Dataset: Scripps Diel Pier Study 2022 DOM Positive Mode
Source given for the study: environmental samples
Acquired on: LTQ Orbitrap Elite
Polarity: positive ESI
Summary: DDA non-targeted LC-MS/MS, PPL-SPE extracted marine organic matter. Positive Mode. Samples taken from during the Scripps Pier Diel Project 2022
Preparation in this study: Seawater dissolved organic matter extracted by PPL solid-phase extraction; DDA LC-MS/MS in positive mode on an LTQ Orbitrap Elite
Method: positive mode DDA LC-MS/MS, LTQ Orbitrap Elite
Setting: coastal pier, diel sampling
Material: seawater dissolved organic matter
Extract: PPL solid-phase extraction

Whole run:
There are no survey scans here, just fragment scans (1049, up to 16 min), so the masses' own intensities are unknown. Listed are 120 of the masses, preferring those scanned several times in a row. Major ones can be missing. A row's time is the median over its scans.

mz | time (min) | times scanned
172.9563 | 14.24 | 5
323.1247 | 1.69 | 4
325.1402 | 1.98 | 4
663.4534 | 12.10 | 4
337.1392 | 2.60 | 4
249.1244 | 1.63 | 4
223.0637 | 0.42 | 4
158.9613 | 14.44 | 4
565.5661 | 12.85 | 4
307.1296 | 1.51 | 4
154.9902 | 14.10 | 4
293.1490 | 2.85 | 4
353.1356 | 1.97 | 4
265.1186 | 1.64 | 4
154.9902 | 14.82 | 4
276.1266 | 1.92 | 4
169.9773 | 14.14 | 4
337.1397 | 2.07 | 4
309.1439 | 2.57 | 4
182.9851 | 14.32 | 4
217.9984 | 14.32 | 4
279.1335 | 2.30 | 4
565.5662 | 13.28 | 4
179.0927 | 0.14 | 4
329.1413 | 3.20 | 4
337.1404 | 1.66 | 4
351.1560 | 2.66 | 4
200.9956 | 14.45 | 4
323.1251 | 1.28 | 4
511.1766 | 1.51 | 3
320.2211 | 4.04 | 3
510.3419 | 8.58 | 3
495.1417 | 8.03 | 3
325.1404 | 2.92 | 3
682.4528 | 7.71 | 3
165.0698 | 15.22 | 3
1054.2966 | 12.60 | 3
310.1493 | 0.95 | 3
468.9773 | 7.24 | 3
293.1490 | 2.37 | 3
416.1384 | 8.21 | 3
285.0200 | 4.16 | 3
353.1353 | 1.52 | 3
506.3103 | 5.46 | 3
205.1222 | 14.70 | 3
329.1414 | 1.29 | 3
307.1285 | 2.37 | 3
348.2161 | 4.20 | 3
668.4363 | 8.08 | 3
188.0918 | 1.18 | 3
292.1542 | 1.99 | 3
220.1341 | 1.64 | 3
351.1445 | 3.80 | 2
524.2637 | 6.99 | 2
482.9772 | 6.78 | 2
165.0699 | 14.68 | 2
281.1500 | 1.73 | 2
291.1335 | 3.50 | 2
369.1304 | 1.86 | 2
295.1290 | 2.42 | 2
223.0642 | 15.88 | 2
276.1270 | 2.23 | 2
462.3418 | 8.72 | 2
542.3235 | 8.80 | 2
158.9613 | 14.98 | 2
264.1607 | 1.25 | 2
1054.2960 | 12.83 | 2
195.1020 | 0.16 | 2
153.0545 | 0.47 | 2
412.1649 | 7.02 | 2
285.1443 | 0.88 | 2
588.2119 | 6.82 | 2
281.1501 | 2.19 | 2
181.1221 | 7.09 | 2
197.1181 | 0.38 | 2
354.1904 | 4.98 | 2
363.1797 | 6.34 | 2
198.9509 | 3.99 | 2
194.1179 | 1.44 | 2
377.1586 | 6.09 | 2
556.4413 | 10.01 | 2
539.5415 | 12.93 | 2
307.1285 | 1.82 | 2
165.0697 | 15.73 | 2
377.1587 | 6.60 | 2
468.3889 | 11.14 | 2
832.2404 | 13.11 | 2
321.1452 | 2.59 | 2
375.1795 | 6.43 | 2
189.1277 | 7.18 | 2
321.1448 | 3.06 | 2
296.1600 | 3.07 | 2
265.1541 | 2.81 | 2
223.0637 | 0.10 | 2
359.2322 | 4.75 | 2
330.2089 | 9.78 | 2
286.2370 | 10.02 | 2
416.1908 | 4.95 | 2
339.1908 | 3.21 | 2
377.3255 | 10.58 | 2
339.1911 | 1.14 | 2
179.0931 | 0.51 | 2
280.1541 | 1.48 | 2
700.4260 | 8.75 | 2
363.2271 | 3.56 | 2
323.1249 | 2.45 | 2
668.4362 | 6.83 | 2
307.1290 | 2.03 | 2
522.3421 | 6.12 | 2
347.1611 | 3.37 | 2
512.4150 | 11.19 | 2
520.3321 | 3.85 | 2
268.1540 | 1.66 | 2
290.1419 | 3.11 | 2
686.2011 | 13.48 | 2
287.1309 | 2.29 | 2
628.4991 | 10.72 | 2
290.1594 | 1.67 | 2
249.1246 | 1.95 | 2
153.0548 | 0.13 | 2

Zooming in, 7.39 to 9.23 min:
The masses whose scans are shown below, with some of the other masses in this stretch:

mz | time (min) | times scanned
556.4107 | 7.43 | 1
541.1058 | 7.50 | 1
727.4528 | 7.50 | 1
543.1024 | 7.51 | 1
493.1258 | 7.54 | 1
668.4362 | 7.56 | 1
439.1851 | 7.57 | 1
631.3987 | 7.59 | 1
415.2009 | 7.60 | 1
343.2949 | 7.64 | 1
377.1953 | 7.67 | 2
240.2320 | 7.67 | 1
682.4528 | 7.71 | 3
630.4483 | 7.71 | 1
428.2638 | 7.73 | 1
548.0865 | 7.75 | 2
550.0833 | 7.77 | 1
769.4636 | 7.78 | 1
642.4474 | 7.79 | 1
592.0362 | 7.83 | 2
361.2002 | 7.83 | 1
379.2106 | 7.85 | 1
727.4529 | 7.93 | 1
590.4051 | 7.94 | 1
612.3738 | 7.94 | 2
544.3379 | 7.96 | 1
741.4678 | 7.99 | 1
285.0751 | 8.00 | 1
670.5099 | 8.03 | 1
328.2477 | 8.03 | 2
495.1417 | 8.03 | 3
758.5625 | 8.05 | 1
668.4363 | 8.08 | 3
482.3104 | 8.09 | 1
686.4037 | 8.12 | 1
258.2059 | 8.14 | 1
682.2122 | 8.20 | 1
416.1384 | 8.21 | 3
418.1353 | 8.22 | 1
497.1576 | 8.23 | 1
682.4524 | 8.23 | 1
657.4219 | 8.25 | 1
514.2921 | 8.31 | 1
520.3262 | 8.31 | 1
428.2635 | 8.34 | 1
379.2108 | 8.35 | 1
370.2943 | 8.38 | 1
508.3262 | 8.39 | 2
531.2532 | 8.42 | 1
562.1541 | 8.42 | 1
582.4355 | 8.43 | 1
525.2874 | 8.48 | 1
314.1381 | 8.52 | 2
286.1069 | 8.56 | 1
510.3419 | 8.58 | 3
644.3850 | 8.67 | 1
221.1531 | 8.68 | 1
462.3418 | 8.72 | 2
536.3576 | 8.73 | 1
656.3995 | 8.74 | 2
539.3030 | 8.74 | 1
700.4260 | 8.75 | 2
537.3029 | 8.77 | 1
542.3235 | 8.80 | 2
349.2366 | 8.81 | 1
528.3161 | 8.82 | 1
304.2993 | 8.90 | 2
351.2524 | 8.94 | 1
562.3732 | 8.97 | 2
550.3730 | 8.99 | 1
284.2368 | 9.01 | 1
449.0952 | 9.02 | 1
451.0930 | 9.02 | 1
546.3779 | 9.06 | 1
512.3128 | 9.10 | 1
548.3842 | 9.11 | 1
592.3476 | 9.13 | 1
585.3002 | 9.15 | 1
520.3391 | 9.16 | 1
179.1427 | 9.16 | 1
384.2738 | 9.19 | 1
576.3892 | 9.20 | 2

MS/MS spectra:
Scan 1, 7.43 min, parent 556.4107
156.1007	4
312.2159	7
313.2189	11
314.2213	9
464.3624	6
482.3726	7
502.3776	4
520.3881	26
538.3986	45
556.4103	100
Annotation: Tentative composition C33H54N3O4+.
Peak formulas, by exact mass:
- 156.1007 C8H14NO2+
- 312.2159 C17H30NO4+
- 314.2213 C19H28N3O+
- 464.3624 C30H46N3O+ (C3H8O3 lost)
- 482.3726 C30H48N3O2+ (C3H6O2 lost)
- 502.3776 C33H48N3O+ (3 H2O lost)
- 520.3881 C33H50N3O2+ (2 H2O lost)
- 538.3986 C33H52N3O3+ (H2O lost)
- 556.4103 precursor

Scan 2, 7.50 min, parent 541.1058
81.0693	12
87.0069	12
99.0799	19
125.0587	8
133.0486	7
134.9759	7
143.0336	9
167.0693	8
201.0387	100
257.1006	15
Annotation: By mass alone: 143.0336 C6H7O4+, 133.0486 C5H9O4+, 125.0587 C7H9O2+, 99.0799 C6H11O+, 87.0069 C3H3O3+, 81.0693 C6H9+.

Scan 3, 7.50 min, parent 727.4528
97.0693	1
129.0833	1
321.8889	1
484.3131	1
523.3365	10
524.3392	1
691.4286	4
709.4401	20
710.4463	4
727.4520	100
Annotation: Formula candidates: C41H63N2O9+, score 0.50. Mass differences fit H2O to 709.4401, 2 H2O to 691.4286.

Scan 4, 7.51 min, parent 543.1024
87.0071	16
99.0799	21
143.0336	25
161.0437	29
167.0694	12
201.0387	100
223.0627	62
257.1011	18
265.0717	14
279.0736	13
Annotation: By mass alone: 161.0437 C6H9O5+, 143.0336 C6H7O4+, 99.0799 C6H11O+, 87.0071 C3H3O3+.

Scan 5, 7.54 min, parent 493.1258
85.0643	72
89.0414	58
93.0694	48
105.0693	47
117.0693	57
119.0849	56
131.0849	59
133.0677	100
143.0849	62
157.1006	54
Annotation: By mass alone: 157.1006 C12H13+, 143.0849 C11H11+, 131.0849 C10H11+, 119.0849 C9H11+, 117.0693 C9H9+, 105.0693 C8H9+, 93.0694 C7H9+, 85.0643 C5H9O+.

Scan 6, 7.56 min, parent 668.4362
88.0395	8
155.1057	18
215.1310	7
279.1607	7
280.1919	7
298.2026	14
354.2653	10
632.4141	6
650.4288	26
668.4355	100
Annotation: Tentative composition C36H62NO10+. This scan alone may not settle the call.

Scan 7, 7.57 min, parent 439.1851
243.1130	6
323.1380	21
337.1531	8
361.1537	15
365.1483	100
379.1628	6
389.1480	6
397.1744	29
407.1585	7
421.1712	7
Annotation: Likely formula C24H26N2O6 ([M+H]+, ion C24H27N2O6+).
Peak formulas, by exact mass:
- 323.1380 C19H19N2O3+ (C5H8O3 lost)
- 337.1531 C20H21N2O3+ (C4H6O3 lost)
- 361.1537 C22H21N2O3+ (C2H6O3 lost)
- 365.1483 C21H21N2O4+ (C3H6O2 lost)
- 379.1628 C22H23N2O4+ (C2H4O2 lost)
- 389.1480 C23H21N2O4+
- 397.1744 C22H25N2O5+ (C2H2O lost)
- 407.1585 C23H23N2O5+ (CH4O lost)

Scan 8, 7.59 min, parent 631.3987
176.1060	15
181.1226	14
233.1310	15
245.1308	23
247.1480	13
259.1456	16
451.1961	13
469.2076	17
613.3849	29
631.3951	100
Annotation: No annotation.

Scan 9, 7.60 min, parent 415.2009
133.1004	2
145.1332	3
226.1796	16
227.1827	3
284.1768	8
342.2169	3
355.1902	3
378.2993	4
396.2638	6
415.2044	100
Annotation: By mass alone: 145.1332 C7H17N2O+, 133.1004 C10H13+.

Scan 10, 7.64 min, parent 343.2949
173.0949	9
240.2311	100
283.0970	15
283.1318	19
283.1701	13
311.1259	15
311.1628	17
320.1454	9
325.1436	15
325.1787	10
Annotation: Composition C19H39N2O3+; not identified further. This scan alone may not settle the call.

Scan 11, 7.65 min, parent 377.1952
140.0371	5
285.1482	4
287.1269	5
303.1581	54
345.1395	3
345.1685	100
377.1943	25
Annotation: Likely formula C21H28O6 ([M+H]+, ion C21H29O6+).
Peak formulas, by exact mass:
- 287.1269 C17H19O4+ (C4H10O2 lost)
- 303.1581 C18H23O4+ (C3H6O2 lost)
- 345.1685 C20H25O5+ (CH4O lost)
- 377.1943 precursor

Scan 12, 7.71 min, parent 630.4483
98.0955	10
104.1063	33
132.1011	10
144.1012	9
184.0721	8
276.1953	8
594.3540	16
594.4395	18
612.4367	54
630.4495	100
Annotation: Mass differences fit H2O to 612.4367. By mass alone: 144.1012 C7H14NO2+, 132.1011 C6H14NO2+, 104.1063 C5H14NO+. Commonly read as 104.1063 (choline), though other structures fit.

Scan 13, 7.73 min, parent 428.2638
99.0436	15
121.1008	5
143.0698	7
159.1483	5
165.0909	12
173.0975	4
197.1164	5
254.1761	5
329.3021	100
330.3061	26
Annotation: Tentative composition C22H38NO7+. This scan alone may not settle the call.

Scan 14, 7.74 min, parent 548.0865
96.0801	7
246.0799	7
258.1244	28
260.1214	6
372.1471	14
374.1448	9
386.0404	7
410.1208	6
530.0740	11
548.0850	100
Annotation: Mass differences fit H2O to 530.0740. By mass alone: 96.0801 C6H10N+.

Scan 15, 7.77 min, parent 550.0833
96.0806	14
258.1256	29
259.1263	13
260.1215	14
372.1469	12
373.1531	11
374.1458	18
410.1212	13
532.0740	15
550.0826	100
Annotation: By mass alone: 96.0806 C6H10N+.

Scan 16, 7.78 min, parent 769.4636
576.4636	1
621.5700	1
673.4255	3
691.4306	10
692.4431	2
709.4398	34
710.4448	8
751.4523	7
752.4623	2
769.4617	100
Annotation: Tentative composition C46H66NaO8+. This scan alone may not settle the call.
Peak formulas, by exact mass:
- 691.4306 C44H60NaO5+ (C2H6O3 lost)
- 709.4398 C44H62NaO6+ (C2H4O2 lost)
- 751.4523 C46H64NaO7+ (H2O lost)
- 769.4617 precursor

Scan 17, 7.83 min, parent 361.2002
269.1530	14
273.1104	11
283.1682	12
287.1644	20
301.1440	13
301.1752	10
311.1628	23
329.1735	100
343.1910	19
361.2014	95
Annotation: Composition C21H29O5+; not identified further.
Peak formulas, by exact mass:
- 269.1530 C18H21O2+ (C3H8O3 lost)
- 273.1104 C16H17O4+ (C5H12O lost)
- 283.1682 C19H23O2+ (C2H6O3 lost)
- 311.1628 C20H23O3+
- 329.1735 C20H25O4+ (CH4O lost)
- 361.2014 precursor

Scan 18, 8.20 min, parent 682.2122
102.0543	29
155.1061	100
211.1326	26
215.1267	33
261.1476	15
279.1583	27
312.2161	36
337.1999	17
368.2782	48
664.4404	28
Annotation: By mass alone: 155.1061 C9H15O2+, 102.0543 C4H8NO2+.

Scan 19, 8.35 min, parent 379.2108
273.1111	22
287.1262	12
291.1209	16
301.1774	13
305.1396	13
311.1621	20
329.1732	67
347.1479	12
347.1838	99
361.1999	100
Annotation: Likely formula C21H30O6 ([M+H]+, ion C21H31O6+).
Peak formulas, by exact mass:
- 291.1209 C16H19O5+ (C5H12O lost)
- 311.1621 C20H23O3+
- 329.1732 C20H25O4+
- 347.1838 C20H27O5+ (CH4O lost)
- 361.1999 C21H29O5+ (H2O lost)

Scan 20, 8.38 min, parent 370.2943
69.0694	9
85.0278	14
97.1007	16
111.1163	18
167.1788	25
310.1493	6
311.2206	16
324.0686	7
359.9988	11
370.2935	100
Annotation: acylcarnitine; CAR 14:1; C21H39NO4; [M+H]+.
Peak formulas, by exact mass:
- 69.0694 C5H9+
- 85.0278 C4H5O2+
- 97.1007 C7H13+
- 111.1163 C8H15+
- 167.1788 C12H23+
- 311.2206 C18H31O4+ (C3H9N lost)
- 370.2935 precursor

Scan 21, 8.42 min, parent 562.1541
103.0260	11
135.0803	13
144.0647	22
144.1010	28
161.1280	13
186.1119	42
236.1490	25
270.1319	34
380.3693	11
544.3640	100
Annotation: By mass alone: 161.1280 C7H17N2O2+, 144.1010 C7H14NO2+, 144.0647 C6H10NO3+, 135.0803 C9H11O+.

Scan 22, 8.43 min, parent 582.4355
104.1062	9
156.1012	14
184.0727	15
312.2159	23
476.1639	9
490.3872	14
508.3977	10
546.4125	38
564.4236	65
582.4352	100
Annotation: Tentative composition C33H60NO7+.
Peak formulas, by exact mass:
- 104.1062 C5H14NO+
- 156.1012 C8H14NO2+
- 312.2159 C17H30NO4+
- 490.3872 C30H52NO4+ (C3H8O3 lost)
- 508.3977 C30H54NO5+ (C3H6O2 lost)
- 546.4125 C33H56NO5+ (2 H2O lost)
- 564.4236 C33H58NO6+ (H2O lost)
- 582.4352 precursor

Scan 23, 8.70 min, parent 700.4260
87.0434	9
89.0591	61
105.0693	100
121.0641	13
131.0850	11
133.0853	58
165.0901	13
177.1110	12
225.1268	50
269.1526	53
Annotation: Likely formula C36H58O12 ([M+NH4]+, ion C36H62NO12+).
Peak formulas, by exact mass:
- 87.0434 C4H7O2+
- 89.0591 C4H9O2+
- 105.0693 C8H9+
- 121.0641 C8H9O+
- 131.0850 C10H11+
- 133.0853 C6H13O3+
- 165.0901 C10H13O2+
- 177.1110 C8H17O4+
- 225.1268 C16H17O+
- 269.1526 C18H21O2+

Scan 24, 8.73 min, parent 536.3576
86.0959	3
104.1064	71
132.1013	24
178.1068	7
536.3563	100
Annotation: Level 4: C30H50NO7+.
Peak formulas, by exact mass:
- 104.1064 C5H14NO+
- 132.1013 C6H14NO2+
- 178.1068 C7H16NO4+
- 536.3563 precursor

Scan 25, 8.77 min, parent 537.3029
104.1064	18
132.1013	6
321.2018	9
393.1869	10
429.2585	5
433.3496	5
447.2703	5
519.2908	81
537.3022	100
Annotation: Likely formula C27H46O9 ([M+Na]+, ion C27H46NaO9+).
Peak formulas, by exact mass:
- 321.2018 C17H30NaO4+
- 393.1869 C19H30NaO7+ (C8H16O2 lost)
- 429.2585 C24H38NaO5+ (C3H8O4 lost)
- 447.2703 C24H40NaO6+ (C3H6O3 lost)
- 519.2908 C27H44NaO8+ (H2O lost)
- 537.3022 precursor

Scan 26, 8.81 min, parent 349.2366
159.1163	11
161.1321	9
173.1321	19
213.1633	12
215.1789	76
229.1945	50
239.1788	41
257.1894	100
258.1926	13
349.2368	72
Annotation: Likely formula C21H32O4 ([M+H]+, ion C21H33O4+).
Peak formulas, by exact mass:
- 159.1163 C12H15+ (C9H18O4 lost)
- 161.1321 C12H17+ (C9H16O4 lost)
- 173.1321 C13H17+ (C8H16O4 lost)
- 213.1633 C16H21+ (C5H12O4 lost)
- 215.1789 C16H23+ (C5H10O4 lost)
- 229.1945 C17H25+ (C4H8O4 lost)
- 239.1788 C18H23+
- 257.1894 C18H25O+ (C3H8O3 lost)
- 349.2368 precursor

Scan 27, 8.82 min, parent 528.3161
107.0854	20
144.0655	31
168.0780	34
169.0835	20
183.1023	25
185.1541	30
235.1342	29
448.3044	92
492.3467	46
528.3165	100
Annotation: By mass alone: 107.0854 C8H11+.

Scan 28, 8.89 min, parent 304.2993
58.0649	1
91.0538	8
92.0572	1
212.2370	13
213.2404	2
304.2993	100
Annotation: Composition C21H38N+; not identified further. Likely class: Benzene and substituted derivatives.
Peak formulas, by exact mass:
- 58.0649 C3H8N+
- 91.0538 C7H7+
- 212.2370 C14H30N+ (C7H8 lost)
- 304.2993 precursor

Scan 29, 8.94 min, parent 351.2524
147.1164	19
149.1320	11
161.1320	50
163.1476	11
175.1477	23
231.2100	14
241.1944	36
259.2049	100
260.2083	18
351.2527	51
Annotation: Likely the lipid MG 18:4 (C21H34O4, [M+H]+).
Peak formulas, by exact mass:
- 147.1164 C11H15+
- 149.1320 C11H17+
- 161.1320 C12H17+ (C9H18O4 lost)
- 163.1476 C12H19+ (C9H16O4 lost)
- 175.1477 C13H19+ (C8H16O4 lost)
- 231.2100 C17H27+ (C4H8O4 lost)
- 241.1944 C18H25+
- 259.2049 C18H27O+ (C3H8O3 lost)
- 351.2527 precursor

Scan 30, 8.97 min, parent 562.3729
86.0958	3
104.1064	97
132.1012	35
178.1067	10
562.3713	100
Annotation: Tentatively LDGCC 22:6, CCC=CCC=CCC=CCC=CCC=CCC=CCCC(=O)OCC(O)COC(OCC[N+](C)(C)C)C(=O)[O-] or a related isomer (C32H51NO7, [M+H]+).
Peak formulas, by exact mass:
- 104.1064 C5H14NO+
- 132.1012 C6H14NO2+
- 178.1067 C7H16NO4+
- 562.3713 precursor

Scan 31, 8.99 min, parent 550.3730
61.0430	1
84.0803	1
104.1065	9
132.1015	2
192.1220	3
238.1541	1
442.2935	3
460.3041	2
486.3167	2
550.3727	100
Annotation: Tentative composition C31H52NO7+.
Peak formulas, by exact mass:
- 84.0803 C5H10N+
- 104.1065 C5H14NO+
- 132.1015 C6H14NO2+
- 192.1220 C8H18NO4+
- 460.3041 C27H42NO5+ (C4H10O2 lost)
- 550.3727 precursor

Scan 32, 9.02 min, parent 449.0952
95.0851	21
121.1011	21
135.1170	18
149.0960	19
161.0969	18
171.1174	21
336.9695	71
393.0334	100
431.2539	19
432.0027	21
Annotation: By mass alone: 121.1011 C9H13+, 95.0851 C7H11+.

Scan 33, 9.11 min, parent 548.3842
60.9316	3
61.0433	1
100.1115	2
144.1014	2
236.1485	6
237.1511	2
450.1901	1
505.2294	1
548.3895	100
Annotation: A weak lead: LDGTS 22:6, C32H51NO6, [M+H]+. The selected precursor is its M+2 isotope peak.

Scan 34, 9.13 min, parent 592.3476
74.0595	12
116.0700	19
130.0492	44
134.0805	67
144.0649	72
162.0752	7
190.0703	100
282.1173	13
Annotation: Formula candidates: C32H50NO9+, score 0.82. Assuming C32H50NO9+: fragments: 282.1173 C10H20NO8+, 190.0703 C7H12NO5+, 162.0752 C6H12NO4+.

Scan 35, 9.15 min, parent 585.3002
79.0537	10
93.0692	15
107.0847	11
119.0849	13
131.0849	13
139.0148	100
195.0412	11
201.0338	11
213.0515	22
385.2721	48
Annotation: By mass alone: 131.0849 C10H11+, 119.0849 C9H11+, 107.0847 C8H11+, 93.0692 C7H9+, 79.0537 C6H7+.

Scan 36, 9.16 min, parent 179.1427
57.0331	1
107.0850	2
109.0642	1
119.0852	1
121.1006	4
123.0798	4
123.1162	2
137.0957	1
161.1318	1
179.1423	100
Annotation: Composition C12H19O+; not identified further.
Peak formulas, by exact mass:
- 57.0331 C3H5O+ (C9H14 lost)
- 107.0850 C8H11+ (C4H8O lost)
- 109.0642 C7H9O+ (C5H10 lost)
- 119.0852 C9H11+ (C3H8O lost)
- 121.1006 C9H13+ (C3H6O lost)
- 123.0798 C8H11O+ (C4H8 lost)
- 123.1162 C9H15+ (C3H4O lost)
- 137.0957 C9H13O+ (C3H6 lost)
- 161.1318 C12H17+ (H2O lost)
- 179.1423 precursor

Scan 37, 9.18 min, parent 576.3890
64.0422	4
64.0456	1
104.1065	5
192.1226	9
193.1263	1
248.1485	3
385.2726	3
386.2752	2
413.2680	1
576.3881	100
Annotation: Tentative composition C33H54NO7+.
Peak formulas, by exact mass:
- 104.1065 C5H14NO+
- 192.1226 C8H18NO4+
- 248.1485 C11H22NO5+
- 385.2726 C25H37O3+ (C8H17NO4 lost)
- 413.2680 C26H37O4+ (C7H17NO3 lost)
- 576.3881 precursor

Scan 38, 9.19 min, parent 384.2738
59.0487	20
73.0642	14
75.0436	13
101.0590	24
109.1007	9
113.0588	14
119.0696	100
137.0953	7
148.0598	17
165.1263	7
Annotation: Tentative composition C21H38NO5+.
Peak formulas, by exact mass:
- 59.0487 C3H7O+
- 73.0642 C4H9O+
- 75.0436 C3H7O2+
- 101.0590 C5H9O2+
- 109.1007 C8H13+
- 113.0588 C6H9O2+
- 119.0696 C5H11O3+
- 137.0953 C9H13O+
- 165.1263 C11H17O+

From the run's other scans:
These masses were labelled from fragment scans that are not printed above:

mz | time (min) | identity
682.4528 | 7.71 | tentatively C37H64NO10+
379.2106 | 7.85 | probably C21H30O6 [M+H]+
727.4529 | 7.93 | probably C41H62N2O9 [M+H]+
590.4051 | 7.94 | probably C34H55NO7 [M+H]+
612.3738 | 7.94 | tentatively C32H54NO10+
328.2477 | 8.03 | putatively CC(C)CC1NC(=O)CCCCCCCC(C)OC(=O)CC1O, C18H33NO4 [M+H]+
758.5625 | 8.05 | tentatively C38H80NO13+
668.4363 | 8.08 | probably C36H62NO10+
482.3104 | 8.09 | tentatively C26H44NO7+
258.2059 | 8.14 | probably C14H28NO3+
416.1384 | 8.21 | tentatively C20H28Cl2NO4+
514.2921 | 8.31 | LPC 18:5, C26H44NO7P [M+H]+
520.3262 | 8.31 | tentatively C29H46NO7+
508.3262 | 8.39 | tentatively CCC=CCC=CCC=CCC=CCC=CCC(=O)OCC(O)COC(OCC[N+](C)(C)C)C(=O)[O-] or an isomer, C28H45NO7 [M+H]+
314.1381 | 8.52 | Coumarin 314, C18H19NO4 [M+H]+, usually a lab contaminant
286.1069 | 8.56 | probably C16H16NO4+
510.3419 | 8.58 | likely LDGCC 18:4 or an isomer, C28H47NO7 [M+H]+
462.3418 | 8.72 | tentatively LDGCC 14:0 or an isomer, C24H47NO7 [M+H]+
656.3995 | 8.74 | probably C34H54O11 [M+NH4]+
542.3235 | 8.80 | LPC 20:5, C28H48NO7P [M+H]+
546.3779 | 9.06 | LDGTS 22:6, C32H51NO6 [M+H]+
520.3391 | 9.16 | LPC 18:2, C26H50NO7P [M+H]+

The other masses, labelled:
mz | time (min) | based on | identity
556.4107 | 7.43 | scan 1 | tentatively C33H54N3O4+
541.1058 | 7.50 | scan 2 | unassigned
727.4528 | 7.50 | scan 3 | unassigned
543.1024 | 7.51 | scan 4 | unassigned
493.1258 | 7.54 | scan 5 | unassigned
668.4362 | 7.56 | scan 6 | tentatively C36H62NO10+
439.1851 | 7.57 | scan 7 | probably C24H26N2O6 [M+H]+
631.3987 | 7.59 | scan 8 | unassigned
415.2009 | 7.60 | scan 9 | unassigned
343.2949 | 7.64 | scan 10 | probably C19H39N2O3+
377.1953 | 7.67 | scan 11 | probably C21H28O6 [M+H]+
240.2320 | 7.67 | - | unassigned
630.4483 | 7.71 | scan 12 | unassigned
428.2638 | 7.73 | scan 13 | tentatively C22H38NO7+
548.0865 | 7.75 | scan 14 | unassigned
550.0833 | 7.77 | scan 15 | unassigned
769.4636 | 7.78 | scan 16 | tentatively C46H66NaO8+
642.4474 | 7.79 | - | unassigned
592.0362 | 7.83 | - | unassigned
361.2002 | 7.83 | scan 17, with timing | probably [M+H-H2O]+ of the molecule that gives 379.2106 (C21H30O6)
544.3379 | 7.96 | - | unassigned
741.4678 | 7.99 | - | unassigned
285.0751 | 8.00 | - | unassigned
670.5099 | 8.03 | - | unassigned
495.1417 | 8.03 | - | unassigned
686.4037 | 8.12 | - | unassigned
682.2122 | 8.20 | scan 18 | unassigned
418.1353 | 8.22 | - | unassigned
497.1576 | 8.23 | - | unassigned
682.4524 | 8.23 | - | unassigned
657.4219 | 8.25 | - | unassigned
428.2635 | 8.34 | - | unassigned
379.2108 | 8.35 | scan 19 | probably C21H30O6 [M+H]+
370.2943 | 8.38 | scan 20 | CAR 14:1, C21H39NO4 [M+H]+
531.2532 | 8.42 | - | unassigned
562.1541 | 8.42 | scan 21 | unassigned
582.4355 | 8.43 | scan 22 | tentatively C33H60NO7+
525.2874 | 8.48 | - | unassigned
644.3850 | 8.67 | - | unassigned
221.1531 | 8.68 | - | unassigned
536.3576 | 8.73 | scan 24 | C30H50NO7+
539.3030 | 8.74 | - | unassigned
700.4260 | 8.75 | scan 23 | probably C36H58O12 [M+NH4]+
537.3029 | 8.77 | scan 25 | probably C27H46O9 [M+Na]+
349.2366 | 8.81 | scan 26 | probably C21H32O4 [M+H]+
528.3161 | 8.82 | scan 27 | unassigned
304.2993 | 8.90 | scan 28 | C21H38N+
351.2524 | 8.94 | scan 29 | likely MG 18:4, C21H34O4 [M+H]+
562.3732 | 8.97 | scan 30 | tentatively LDGCC 22:6 or an isomer, C32H51NO7 [M+H]+
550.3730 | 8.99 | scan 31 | tentatively C31H52NO7+
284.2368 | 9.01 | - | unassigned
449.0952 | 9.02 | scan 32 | unassigned
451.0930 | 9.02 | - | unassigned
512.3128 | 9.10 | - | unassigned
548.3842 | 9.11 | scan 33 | perhaps an isotope peak of C32H52NO6+
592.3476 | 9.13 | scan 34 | unassigned
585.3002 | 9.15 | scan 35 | unassigned
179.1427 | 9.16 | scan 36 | C12H19O+
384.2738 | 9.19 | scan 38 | tentatively C21H38NO5+
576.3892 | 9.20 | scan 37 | tentatively C33H54NO7+

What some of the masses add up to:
- At 7.85 min, 2 masses probably come from one molecule, C21H30O6: 379.2106 [M+H]+ and 361.2002 [M+H-H2O]+.